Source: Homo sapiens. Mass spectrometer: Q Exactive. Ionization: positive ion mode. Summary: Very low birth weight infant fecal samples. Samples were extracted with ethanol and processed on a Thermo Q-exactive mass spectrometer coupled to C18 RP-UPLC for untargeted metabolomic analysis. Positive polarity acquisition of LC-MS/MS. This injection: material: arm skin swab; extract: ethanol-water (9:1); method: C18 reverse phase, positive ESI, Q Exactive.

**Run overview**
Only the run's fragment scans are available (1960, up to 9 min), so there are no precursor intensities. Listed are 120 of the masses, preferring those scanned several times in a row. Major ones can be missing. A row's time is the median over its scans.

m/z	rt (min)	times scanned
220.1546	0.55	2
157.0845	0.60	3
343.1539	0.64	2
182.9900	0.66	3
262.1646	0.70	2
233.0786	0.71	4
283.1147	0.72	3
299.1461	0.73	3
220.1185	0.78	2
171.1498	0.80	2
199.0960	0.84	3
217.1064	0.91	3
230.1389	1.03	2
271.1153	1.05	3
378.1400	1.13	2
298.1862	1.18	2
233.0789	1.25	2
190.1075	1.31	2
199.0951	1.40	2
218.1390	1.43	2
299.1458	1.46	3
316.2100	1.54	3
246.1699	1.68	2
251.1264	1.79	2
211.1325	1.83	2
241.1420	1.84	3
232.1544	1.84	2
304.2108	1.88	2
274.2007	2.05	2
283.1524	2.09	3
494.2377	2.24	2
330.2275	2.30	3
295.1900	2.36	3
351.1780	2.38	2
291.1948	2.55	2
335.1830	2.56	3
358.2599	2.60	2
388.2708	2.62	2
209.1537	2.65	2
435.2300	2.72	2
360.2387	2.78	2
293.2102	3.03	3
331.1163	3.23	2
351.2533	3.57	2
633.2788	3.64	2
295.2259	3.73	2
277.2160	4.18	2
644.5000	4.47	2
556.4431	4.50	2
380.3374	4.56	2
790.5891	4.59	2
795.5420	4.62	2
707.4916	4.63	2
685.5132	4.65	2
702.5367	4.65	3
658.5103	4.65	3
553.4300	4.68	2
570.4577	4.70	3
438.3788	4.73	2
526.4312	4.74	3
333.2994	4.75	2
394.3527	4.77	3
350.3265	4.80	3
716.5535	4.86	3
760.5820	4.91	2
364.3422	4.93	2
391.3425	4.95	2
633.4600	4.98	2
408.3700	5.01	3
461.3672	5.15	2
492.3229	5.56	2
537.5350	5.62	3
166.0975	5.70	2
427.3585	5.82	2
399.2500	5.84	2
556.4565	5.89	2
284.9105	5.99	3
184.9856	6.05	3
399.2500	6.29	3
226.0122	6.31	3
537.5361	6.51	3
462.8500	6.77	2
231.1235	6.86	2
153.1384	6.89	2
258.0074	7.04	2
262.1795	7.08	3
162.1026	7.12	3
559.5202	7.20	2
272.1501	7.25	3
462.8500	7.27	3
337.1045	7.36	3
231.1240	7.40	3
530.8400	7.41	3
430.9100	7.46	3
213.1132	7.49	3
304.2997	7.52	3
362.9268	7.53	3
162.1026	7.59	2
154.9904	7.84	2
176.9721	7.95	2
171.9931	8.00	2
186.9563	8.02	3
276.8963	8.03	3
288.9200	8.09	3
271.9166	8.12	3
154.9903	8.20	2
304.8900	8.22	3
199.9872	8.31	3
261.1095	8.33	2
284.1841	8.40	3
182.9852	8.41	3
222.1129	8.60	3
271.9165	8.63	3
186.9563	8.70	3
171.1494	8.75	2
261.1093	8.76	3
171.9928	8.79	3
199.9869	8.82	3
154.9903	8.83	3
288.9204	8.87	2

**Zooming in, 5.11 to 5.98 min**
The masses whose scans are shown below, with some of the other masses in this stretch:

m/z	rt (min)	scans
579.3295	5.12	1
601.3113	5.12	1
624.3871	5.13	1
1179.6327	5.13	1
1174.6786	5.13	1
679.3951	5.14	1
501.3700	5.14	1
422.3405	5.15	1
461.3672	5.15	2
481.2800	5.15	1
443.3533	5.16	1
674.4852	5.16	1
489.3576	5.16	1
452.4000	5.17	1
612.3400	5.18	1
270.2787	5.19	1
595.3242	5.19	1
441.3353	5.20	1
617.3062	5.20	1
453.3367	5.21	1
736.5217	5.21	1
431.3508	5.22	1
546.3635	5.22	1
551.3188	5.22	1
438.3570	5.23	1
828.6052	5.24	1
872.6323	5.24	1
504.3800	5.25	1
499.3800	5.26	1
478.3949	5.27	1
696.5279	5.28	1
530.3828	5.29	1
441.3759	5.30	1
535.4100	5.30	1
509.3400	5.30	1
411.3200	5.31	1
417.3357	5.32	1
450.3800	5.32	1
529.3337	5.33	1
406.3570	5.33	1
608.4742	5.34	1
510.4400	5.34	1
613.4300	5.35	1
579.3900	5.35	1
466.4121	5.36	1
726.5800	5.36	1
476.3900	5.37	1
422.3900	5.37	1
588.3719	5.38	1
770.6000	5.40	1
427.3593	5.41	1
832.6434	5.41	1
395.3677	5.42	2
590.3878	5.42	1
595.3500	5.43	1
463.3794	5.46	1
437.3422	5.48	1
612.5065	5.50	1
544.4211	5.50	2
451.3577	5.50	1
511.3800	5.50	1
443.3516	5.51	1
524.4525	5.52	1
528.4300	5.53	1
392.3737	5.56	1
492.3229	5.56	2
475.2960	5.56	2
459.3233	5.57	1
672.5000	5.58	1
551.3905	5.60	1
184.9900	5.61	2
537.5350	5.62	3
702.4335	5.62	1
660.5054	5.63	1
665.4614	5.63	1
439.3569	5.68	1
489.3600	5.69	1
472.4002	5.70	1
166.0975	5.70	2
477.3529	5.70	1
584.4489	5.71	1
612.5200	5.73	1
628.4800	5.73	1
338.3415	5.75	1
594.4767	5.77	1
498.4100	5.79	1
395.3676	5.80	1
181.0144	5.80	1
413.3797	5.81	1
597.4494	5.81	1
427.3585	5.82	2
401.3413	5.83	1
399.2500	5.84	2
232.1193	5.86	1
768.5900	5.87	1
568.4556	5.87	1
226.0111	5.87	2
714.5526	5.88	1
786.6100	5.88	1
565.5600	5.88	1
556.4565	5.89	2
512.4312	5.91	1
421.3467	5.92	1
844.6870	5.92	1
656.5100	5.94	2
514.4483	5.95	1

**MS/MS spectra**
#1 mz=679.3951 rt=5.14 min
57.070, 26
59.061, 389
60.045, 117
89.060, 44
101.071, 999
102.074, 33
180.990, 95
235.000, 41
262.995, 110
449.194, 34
Low-mass fragments fit 101.071 C4H9N2O+, 60.045 C2H6NO+, 59.061 C2H7N2+. No formula scored well. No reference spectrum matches.

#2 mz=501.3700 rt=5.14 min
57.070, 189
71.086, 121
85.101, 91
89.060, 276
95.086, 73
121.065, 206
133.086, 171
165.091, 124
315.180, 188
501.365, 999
Low-mass fragments fit 95.086 C7H11+, 89.060 C4H9O2+, 85.101 C6H13+, 71.086 C5H11+, 57.070 C4H9+. Commonly read as 89.060 (polyethylene glycol unit), though other structures fit. No formula scored well. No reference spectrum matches.

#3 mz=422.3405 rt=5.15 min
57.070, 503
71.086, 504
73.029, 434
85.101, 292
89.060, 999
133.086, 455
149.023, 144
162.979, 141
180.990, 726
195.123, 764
Low-mass fragments fit 89.060 C4H9O2+, 85.101 C6H13+, 73.029 C3H5O2+, 71.086 C5H11+, 57.070 C4H9+. Commonly read as 89.060 (polyethylene glycol unit), though other structures fit. No formula scored well. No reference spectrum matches.

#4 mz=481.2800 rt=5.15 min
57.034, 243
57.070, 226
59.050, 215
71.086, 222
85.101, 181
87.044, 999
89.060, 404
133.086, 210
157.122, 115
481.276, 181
Tentative composition C24H42NaO8+. This ion alone may not settle the call.
Assigned peaks: 481.276 C24H42NaO8+ precursor | 157.122 C9H17O2+ | 133.086 C6H13O3+ | 89.060 C4H9O2+ | 87.044 C4H7O2+ | 85.101 C6H13+ | 71.086 C5H11+ | 59.050 C3H7O+ | 57.070 C4H9+ | 57.034 C3H5O+

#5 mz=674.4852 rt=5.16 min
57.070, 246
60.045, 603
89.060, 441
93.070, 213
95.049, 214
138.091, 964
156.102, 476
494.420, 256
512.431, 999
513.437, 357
Tentative composition C34H69NNaO10+. This ion alone may not settle the call.
Assigned peaks: 494.420 C28H57NNaO4+ | 156.102 C8H14NO2+ | 138.091 C8H12NO+ | 95.049 C6H7O+ | 93.070 C7H9+ | 60.045 C2H6NO+ | 57.070 C4H9+

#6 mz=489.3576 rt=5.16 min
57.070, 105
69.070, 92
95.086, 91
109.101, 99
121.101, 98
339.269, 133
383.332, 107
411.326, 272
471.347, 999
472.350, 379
Tentative composition C30H49O5+.
Assigned peaks: 471.347 C30H47O4+ (loss of H2O) | 411.326 C28H43O2+ (loss of C2H6O3) | 383.332 C27H43O+ | 339.269 C24H35O+ | 121.101 C9H13+ | 109.101 C8H13+ | 95.086 C7H11+ | 69.070 C5H9+ | 57.070 C4H9+

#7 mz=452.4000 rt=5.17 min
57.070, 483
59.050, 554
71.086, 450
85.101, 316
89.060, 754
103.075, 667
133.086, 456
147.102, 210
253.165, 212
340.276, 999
Low-mass fragments fit 89.060 C4H9O2+, 85.101 C6H13+, 71.086 C5H11+, 59.050 C3H7O+, 57.070 C4H9+. Commonly read as 89.060 (polyethylene glycol unit), though other structures fit. No formula scored well. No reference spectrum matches.

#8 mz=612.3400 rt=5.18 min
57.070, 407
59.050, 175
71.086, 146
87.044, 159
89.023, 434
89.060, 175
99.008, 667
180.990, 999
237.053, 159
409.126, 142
Low-mass fragments fit 99.008 C4H3O3+, 89.060 C4H9O2+, 89.023 C3H5O3+, 87.044 C4H7O2+, 71.086 C5H11+, 59.050 C3H7O+, 57.070 C4H9+. Commonly read as 89.060 (polyethylene glycol unit), though other structures fit. No formula scored well. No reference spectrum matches.

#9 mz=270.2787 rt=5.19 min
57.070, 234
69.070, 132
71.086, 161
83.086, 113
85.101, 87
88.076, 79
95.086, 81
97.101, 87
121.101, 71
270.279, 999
Tentative composition C17H36NO+.
Assigned peaks: 270.279 C17H36NO+ precursor | 121.101 C9H13+ | 97.101 C7H13+ | 95.086 C7H11+ | 88.076 C4H10NO+ | 85.101 C6H13+ | 83.086 C6H11+ | 71.086 C5H11+ | 69.070 C5H9+ | 57.070 C4H9+

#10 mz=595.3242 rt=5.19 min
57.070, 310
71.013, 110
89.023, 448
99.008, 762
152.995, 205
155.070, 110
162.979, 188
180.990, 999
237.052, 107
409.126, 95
Tentative composition C28H52O11P+.
Assigned peaks: 409.126 C16H26O10P+ | 237.052 C8H14O6P+ | 180.990 C4H6O6P+ | 162.979 C4H4O5P+ | 155.070 C8H11O3+ | 152.995 C3H6O5P+ | 99.008 C4H3O3+ | 89.023 C3H5O3+ | 71.013 C3H3O2+ | 57.070 C4H9+

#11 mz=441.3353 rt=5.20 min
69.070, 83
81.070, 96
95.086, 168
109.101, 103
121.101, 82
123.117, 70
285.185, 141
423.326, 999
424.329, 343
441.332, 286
C29H45O3+; most likely C29H44O3 as [M+H]+. No structure assigned.
Assigned peaks: 441.332 C29H45O3+ precursor | 423.326 C29H43O2+ (loss of H2O) | 285.185 C19H25O2+ | 123.117 C9H15+ | 121.101 C9H13+ | 109.101 C8H13+ | 95.086 C7H11+ | 81.070 C6H9+ | 69.070 C5H9+

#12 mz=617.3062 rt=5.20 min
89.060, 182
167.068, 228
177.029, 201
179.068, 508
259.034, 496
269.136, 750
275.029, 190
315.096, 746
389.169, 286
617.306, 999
Low-mass fragments fit 89.060 C4H9O2+. Commonly read as 89.060 (polyethylene glycol unit), though other structures fit. No formula scored well. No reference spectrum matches.

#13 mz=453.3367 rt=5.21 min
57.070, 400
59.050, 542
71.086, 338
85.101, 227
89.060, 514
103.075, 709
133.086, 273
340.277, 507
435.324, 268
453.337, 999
Ion formula C30H45O3+; adduct and structure open. This scan alone may not settle the call.
Assigned peaks: 453.337 C30H45O3+ precursor | 435.324 C30H43O2+ (loss of H2O) | 340.277 C24H36O+• | 103.075 C5H11O2+ | 85.101 C6H13+ | 71.086 C5H11+ | 59.050 C3H7O+ | 57.070 C4H9+

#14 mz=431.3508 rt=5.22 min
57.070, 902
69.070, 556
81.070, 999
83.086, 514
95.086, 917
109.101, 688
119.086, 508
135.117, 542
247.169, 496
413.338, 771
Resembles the [M+H-H2O]+ spectrum of cholestan-6-oxo-3,5-diol (LMST01010126) (CC(C)CCCC(C)C1CCC2C3CC(=O)C4(O)CC(O)CCC4(C)C3CCC12C, m/z 401.3414); the precursor differs by +CH2O. 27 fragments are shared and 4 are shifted. Ion formula C28H47O3+. The scaffold is a hypothesis.
Assigned peaks: 135.117 C10H15+ | 119.086 C9H11+ | 109.101 C8H13+ | 95.086 C7H11+ | 83.086 C6H11+ | 81.070 C6H9+ | 69.070 C5H9+ | 57.070 C4H9+

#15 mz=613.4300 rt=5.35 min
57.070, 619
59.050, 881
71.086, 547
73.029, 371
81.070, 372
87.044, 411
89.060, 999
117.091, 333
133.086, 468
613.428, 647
C32H62NaO9+; most likely C32H62O9 as [M+Na]+. No structure assigned. This ion alone may not settle the call.
Assigned peaks: 613.428 C32H62NaO9+ precursor | 117.091 C6H13O2+ | 87.044 C4H7O2+ | 81.070 C6H9+ | 73.029 C3H5O2+ | 71.086 C5H11+ | 59.050 C3H7O+ | 57.070 C4H9+

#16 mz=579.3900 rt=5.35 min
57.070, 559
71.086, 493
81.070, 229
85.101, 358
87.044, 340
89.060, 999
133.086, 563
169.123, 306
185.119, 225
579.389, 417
Low-mass fragments fit 89.060 C4H9O2+, 87.044 C4H7O2+, 85.101 C6H13+, 81.070 C6H9+, 71.086 C5H11+, 57.070 C4H9+. Commonly read as 89.060 (polyethylene glycol unit), though other structures fit. No formula scored well. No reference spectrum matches.

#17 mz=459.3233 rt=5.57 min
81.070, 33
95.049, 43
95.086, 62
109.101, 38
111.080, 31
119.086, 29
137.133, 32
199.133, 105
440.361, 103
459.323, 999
Low-mass fragments fit 137.133 C10H17+, 119.086 C9H11+, 109.101 C8H13+, 95.086 C7H11+, 81.070 C6H9+. No formula scored well. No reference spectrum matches.

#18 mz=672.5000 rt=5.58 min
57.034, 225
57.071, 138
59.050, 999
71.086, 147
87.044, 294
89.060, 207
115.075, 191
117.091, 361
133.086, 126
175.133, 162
Tentative composition C37H70NO9+. This scan alone may not settle the call.
Assigned peaks: 175.133 C9H19O3+ | 117.091 C6H13O2+ | 115.075 C6H11O2+ | 87.044 C4H7O2+ | 71.086 C5H11+ | 59.050 C3H7O+ | 57.071 C4H9+ | 57.034 C3H5O+

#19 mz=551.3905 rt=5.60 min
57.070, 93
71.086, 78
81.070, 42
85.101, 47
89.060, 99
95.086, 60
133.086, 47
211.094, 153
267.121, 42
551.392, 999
Tentative composition C30H56NaO7+.
Assigned peaks: 551.392 C30H56NaO7+ precursor | 267.121 C12H20NaO5+ | 211.094 C9H16NaO4+ | 95.086 C7H11+ | 85.101 C6H13+ | 81.070 C6H9+ | 71.086 C5H11+ | 57.070 C4H9+

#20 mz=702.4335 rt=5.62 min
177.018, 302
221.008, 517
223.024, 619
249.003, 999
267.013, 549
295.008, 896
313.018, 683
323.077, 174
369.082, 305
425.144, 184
Formula candidates: C36H65NO10P+ 0.26. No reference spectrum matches.

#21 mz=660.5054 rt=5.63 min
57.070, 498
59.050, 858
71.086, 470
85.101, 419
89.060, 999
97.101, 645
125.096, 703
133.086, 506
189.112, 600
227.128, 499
Tentative composition C36H70NO9+.
Assigned peaks: 227.128 C12H19O4+ | 189.112 C9H17O4+ | 125.096 C8H13O+ | 97.101 C7H13+ | 85.101 C6H13+ | 71.086 C5H11+ | 59.050 C3H7O+ | 57.070 C4H9+

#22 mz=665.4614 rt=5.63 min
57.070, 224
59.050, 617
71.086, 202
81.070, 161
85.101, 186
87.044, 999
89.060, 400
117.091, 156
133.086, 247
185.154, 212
Tentative composition C36H66NaO9+.
Assigned peaks: 185.154 C11H21O2+ | 117.091 C6H13O2+ | 87.044 C4H7O2+ | 85.101 C6H13+ | 81.070 C6H9+ | 71.086 C5H11+ | 59.050 C3H7O+ | 57.070 C4H9+

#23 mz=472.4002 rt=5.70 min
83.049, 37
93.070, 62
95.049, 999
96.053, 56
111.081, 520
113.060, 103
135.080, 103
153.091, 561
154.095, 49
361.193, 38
Tentative composition C27H54NO5+. This scan alone may not settle the call.
Assigned peaks: 153.091 C9H13O2+ | 135.080 C9H11O+ | 113.060 C6H9O2+ | 111.081 C7H11O+ | 95.049 C6H7O+ | 93.070 C7H9+

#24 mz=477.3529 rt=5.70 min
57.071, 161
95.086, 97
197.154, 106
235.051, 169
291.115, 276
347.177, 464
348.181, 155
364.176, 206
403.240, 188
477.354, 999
Tentative composition C27H50NaO5+. This scan alone may not settle the call.

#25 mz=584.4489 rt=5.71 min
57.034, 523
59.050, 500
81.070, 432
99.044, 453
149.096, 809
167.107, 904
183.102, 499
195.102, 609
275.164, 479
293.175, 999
Tentative composition C33H62NO7+.
Assigned peaks: 293.175 C17H25O4+ | 275.164 C17H23O3+ | 195.102 C11H15O3+ | 183.102 C10H15O3+ | 167.107 C10H15O2+ | 149.096 C10H13O+ | 99.044 C5H7O2+ | 81.070 C6H9+ | 59.050 C3H7O+ | 57.034 C3H5O+

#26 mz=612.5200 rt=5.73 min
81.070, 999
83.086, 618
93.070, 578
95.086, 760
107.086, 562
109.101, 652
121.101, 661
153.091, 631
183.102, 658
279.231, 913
Tentative composition C36H70NO6+.
Assigned peaks: 279.231 C18H31O2+ | 183.102 C10H15O3+ | 153.091 C9H13O2+ | 121.101 C9H13+ | 109.101 C8H13+ | 107.086 C8H11+ | 95.086 C7H11+ | 93.070 C7H9+ | 83.086 C6H11+ | 81.070 C6H9+

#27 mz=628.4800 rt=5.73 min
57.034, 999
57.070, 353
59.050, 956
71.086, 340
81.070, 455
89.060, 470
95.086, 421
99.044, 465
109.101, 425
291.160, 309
Tentative composition C35H66NO8+.
Assigned peaks: 291.160 C17H23O4+ | 109.101 C8H13+ | 99.044 C5H7O2+ | 95.086 C7H11+ | 81.070 C6H9+ | 71.086 C5H11+ | 59.050 C3H7O+ | 57.070 C4H9+ | 57.034 C3H5O+

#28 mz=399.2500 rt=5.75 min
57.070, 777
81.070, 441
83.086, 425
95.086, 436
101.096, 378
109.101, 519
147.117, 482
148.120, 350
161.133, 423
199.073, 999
Tentatively Tri(butoxyethyl)phosphate, CCCCOCCOP(=O)(OCCOCCCC)OCCOCCCC (C18H39O7P, [M+H]+). This scan alone may not settle the call.
Assigned peaks: 199.073 C6H16O5P+ | 161.133 C12H17+ | 147.117 C11H15+ | 109.101 C8H13+ | 101.096 C6H13O+ | 95.086 C7H11+ | 83.086 C6H11+ | 81.070 C6H9+ | 57.070 C4H9+
Structure candidates for C18H39O7P [M+H]+, most likely first: Tri(butoxyethyl)phosphate, CCCCOCCOP(=O)(OCCOCCCC)OCCOCCCC 64% | tris[2-(2-methylpropoxy)ethyl] phosphate, CC(C)COCCOP(=O)(OCCOCC(C)C)OCCOCC(C)C 3% | tris(2-butan-2-yloxyethyl) phosphate, CCC(C)OCCOP(=O)(OCCOC(C)CC)OCCOC(C)CC 3% | something else 30%

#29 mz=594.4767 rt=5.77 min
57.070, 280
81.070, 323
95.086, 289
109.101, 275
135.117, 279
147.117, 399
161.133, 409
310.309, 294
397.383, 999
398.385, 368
Tentative composition C35H64NO6+. This scan alone may not settle the call.
Assigned peaks: 397.383 C29H49+ | 310.309 C20H40NO+ | 161.133 C12H17+ | 147.117 C11H15+ | 135.117 C10H15+ | 109.101 C8H13+ | 95.086 C7H11+ | 81.070 C6H9+ | 57.070 C4H9+

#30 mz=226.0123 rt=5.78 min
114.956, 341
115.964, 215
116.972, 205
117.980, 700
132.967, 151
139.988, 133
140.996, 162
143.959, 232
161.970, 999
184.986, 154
Reads as inorganic or metal-containing ion.

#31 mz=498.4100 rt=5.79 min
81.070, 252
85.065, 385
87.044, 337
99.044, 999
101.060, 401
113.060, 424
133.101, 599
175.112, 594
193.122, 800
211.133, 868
Low-mass fragments fit 133.101 C10H13+, 87.044 C4H7O2+, 81.070 C6H9+. No formula scored well. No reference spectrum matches.

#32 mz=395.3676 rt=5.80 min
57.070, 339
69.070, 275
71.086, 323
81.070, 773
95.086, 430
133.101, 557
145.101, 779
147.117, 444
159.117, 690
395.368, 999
C29H47+; most likely C29H50O2 as [M+H-2H2O]+. No structure assigned.
Assigned peaks: 395.368 C29H47+ precursor | 159.117 C12H15+ | 147.117 C11H15+ | 145.101 C11H13+ | 133.101 C10H13+ | 95.086 C7H11+ | 81.070 C6H9+ | 71.086 C5H11+ | 69.070 C5H9+ | 57.070 C4H9+

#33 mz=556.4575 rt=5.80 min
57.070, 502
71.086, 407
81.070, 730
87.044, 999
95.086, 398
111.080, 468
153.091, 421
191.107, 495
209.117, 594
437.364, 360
C32H62NO6+; most likely C32H58O6 as [M+NH4]+. No structure assigned. This scan alone may not settle the call.
Assigned peaks: 437.364 C27H49O4+ | 209.117 C12H17O3+ | 191.107 C12H15O2+ | 153.091 C9H13O2+ | 111.080 C7H11O+ | 95.086 C7H11+ | 87.044 C4H7O2+ | 81.070 C6H9+ | 71.086 C5H11+ | 57.070 C4H9+

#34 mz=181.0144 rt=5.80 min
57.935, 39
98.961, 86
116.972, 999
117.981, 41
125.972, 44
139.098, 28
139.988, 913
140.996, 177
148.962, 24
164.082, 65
Reads as inorganic or metal-containing ion.

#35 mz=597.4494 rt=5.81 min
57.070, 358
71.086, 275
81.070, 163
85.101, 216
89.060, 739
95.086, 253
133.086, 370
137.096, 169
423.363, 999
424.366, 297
Low-mass fragments fit 95.086 C7H11+, 89.060 C4H9O2+, 85.101 C6H13+, 81.070 C6H9+, 71.086 C5H11+, 57.070 C4H9+. Commonly read as 89.060 (polyethylene glycol unit), though other structures fit. No formula scored well. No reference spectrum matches.

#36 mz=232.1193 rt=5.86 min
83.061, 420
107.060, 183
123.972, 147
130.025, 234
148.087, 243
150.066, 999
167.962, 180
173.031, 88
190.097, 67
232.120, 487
C11H14N5O+; most likely C11H13N5O as [M+H]+. No structure assigned.
Assigned peaks: 232.120 C11H14N5O+ precursor | 190.097 C10H12N3O+ (loss of CH2N2) | 150.066 C7H8N3O+ (loss of C4H6N2) | 148.087 C8H10N3+ (loss of C3H4N2O) | 107.060 C6H7N2+ | 83.061 C4H7N2+

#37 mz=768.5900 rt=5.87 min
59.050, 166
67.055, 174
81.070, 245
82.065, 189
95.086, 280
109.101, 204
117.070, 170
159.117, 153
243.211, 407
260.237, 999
C44H83NO7P+; most likely C44H82NO7P as [M+H]+. No structure assigned. This scan alone may not settle the call.
Assigned peaks: 260.237 C18H30N+ | 243.211 C18H27+ | 159.117 C12H15+ | 117.070 C9H9+ | 109.101 C8H13+ | 95.086 C7H11+ | 82.065 C5H8N+ | 81.070 C6H9+ | 67.055 C5H7+ | 59.050 C3H7O+

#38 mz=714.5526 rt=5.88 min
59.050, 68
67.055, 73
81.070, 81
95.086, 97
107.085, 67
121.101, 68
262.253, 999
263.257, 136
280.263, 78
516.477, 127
Tentatively the lipid HexCer 34:2;O3 (C40H75NO9, [M+H]+).
Assigned peaks: 516.477 C34H62NO2+ | 280.263 C18H34NO+ | 262.253 C18H32N+ | 121.101 C9H13+ | 107.085 C8H11+ | 95.086 C7H11+ | 81.070 C6H9+ | 67.055 C5H7+ | 59.050 C3H7O+

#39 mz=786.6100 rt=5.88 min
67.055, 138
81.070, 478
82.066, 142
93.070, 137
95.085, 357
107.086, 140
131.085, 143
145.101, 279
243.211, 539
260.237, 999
Tentatively the lipid HexCer 38:2;O4 (C44H83NO10, [M+H]+).
Assigned peaks: 260.237 C18H30N+ | 243.211 C18H27+ | 145.101 C11H13+ | 131.085 C10H11+ | 107.086 C8H11+ | 95.085 C7H11+ | 93.070 C7H9+ | 82.066 C5H8N+ | 81.070 C6H9+ | 67.055 C5H7+

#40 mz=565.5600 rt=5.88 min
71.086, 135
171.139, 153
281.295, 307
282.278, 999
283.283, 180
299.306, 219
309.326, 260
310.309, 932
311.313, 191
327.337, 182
Low-mass fragments fit 171.139 C10H19O2+, 71.086 C5H11+. No formula scored well. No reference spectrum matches.

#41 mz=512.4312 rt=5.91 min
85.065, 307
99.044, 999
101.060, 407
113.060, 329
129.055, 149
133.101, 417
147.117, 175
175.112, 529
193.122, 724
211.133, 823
C30H58NO5+; most likely C30H54O5 as [M+NH4]+. No structure assigned.
Assigned peaks: 211.133 C12H19O3+ | 193.122 C12H17O2+ | 175.112 C12H15O+ | 147.117 C11H15+ | 133.101 C10H13+ | 129.055 C6H9O3+ | 113.060 C6H9O2+ | 101.060 C5H9O2+ | 99.044 C5H7O2+ | 85.065 C5H9O+

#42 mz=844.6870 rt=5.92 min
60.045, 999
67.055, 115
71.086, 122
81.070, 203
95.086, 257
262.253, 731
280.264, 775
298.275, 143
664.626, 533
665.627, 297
Tentatively the lipid HexCer 42:1;O4 (C48H93NO10, [M+H]+).
Assigned peaks: 665.627 C46H81O2+ | 664.626 C42H82NO4+ | 298.275 C18H36NO2+ | 280.264 C18H34NO+ | 262.253 C18H32N+ | 95.086 C7H11+ | 81.070 C6H9+ | 71.086 C5H11+ | 67.055 C5H7+ | 60.045 C2H6NO+

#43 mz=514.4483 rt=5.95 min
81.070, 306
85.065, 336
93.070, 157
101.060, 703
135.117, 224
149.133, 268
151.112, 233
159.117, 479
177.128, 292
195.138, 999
Formula candidates: C30H60NO5+ 0.64. Assuming C30H60NO5+: assigned product ions: 195.138 C12H19O2+, 177.128 C12H17O+, 159.117 C12H15+, 151.112 C10H15O+, 149.133 C11H17+, 135.117 C10H15+, 101.060 C5H9O2+, 93.070 C7H9+, 85.065 C5H9O+, 81.070 C6H9+. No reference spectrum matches.

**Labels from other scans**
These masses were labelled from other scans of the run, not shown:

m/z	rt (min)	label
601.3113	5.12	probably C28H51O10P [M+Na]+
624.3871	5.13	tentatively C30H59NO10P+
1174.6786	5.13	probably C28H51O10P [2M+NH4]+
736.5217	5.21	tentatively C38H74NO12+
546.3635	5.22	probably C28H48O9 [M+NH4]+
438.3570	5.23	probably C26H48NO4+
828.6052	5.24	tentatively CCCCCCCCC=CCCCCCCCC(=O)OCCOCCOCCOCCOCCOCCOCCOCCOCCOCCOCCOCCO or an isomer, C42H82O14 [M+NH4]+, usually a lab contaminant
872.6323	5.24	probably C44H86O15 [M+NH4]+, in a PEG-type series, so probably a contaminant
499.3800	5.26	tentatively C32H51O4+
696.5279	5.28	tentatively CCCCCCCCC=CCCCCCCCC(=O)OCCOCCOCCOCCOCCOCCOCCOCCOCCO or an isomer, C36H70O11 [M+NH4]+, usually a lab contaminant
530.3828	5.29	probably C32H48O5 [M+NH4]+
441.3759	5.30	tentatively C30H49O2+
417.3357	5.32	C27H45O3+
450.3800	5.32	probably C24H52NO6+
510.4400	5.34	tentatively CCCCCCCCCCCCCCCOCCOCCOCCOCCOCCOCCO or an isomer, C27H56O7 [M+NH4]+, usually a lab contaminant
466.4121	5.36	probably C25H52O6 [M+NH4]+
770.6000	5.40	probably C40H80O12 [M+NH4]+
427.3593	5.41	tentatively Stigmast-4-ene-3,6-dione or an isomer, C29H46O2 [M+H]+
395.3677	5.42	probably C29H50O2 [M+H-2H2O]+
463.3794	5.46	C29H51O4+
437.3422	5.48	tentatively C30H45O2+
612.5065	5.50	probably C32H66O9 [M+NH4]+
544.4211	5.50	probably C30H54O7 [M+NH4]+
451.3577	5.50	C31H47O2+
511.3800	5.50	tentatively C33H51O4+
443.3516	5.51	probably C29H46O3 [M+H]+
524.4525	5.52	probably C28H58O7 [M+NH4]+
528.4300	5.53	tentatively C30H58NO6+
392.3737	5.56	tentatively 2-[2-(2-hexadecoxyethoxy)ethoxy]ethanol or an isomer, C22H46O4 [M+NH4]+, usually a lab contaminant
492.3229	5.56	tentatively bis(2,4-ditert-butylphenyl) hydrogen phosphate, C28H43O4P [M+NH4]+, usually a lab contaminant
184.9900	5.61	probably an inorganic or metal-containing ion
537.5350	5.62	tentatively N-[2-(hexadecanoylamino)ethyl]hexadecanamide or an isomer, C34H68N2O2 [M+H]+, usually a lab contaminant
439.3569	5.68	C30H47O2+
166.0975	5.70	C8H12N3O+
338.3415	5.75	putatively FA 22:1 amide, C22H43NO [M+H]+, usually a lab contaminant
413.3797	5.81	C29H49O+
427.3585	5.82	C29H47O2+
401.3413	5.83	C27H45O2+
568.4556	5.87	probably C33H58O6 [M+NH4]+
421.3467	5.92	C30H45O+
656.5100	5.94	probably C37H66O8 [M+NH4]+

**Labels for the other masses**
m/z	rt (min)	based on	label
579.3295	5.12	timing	probably [M+H]+ of the molecule that gives 601.3113 (C28H51O10P)
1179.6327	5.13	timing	probably [2M+Na]+ of the molecule that gives 601.3113 (C28H51O10P)
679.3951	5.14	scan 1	no label
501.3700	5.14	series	likely a PEG-type polymer or detergent, in a series 44.026 Da apart in neutral mass
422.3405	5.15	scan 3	no label
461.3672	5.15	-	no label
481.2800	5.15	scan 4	tentatively C24H42NaO8+
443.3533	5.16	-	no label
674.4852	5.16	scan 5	tentatively C34H69NNaO10+
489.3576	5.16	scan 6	tentatively C30H49O5+
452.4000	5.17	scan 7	no label
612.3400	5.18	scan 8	no label
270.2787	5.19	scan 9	tentatively C17H36NO+
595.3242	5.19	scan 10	tentatively C28H52O11P+
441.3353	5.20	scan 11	probably C29H44O3 [M+H]+
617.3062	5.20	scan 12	no label
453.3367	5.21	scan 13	probably C30H45O3+
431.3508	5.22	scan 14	C28H47O3+
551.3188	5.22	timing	probably [M+Na]+ of the molecule that gives 546.3635 (C28H48O9)
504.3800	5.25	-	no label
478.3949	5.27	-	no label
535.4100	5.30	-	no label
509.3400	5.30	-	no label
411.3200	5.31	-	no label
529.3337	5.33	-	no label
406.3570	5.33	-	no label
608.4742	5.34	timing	probably [M+NH4]+ of the molecule that gives 613.4300 (C32H62O9)
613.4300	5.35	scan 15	probably C32H62O9 [M+Na]+
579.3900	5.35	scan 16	no label
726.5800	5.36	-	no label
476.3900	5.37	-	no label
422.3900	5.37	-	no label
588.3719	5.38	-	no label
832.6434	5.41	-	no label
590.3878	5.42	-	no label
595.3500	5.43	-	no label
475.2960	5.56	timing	probably [M+H]+ of the molecule that gives 492.3229 (C28H43O4P), usually a lab contaminant
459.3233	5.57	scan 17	no label
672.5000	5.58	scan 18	tentatively C37H70NO9+
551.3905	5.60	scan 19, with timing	tentatively C30H56NaO7+, though it may just be [M+2Na-H]+ of the molecule that gives 524.4525 (C28H58O7)
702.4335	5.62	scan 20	no label
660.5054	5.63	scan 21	tentatively C36H70NO9+
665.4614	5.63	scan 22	tentatively C36H66NaO9+
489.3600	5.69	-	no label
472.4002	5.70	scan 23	tentatively C27H54NO5+
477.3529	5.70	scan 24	tentatively C27H50NaO5+
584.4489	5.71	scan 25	tentatively C33H62NO7+
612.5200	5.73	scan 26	tentatively C36H70NO6+
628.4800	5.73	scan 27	tentatively C35H66NO8+
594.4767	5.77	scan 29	tentatively C35H64NO6+
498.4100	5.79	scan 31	no label
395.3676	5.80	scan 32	probably C29H50O2 [M+H-2H2O]+
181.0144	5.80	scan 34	probably an inorganic or metal-containing ion
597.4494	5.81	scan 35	no label
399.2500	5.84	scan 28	tentatively Tri(butoxyethyl)phosphate, C18H39O7P [M+H]+, usually a lab contaminant
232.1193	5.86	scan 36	probably C11H13N5O [M+H]+
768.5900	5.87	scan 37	probably C44H82NO7P [M+H]+
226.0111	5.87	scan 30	probably an inorganic or metal-containing ion
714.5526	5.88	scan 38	tentatively HexCer 34:2;O3, C40H75NO9 [M+H]+
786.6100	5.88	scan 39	tentatively HexCer 38:2;O4, C44H83NO10 [M+H]+
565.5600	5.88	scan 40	no label
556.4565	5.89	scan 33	probably C32H58O6 [M+NH4]+
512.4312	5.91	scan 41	probably C30H54O5 [M+NH4]+
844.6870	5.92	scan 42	tentatively HexCer 42:1;O4, C48H93NO10 [M+H]+
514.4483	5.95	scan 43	no label

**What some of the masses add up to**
- At 5.12 min, 3 masses probably come from one molecule, C28H51O10P: 601.3113 [M+Na]+, 579.3295 [M+H]+ and 1179.6327 [2M+Na]+.
- At 5.22 min, 2 masses probably come from one molecule, C28H48O9: 546.3635 [M+NH4]+ and 551.3188 [M+Na]+.
- At 5.35 min, 2 masses probably come from one molecule, C32H62O9: 613.4300 [M+Na]+ and 608.4742 [M+NH4]+.
- At 5.56 min, 2 masses probably come from one molecule, tentatively bis(2,4-ditert-butylphenyl) hydrogen phosphate (C28H43O4P), usually a lab contaminant: 492.3229 [M+NH4]+ and 475.2960 [M+H]+.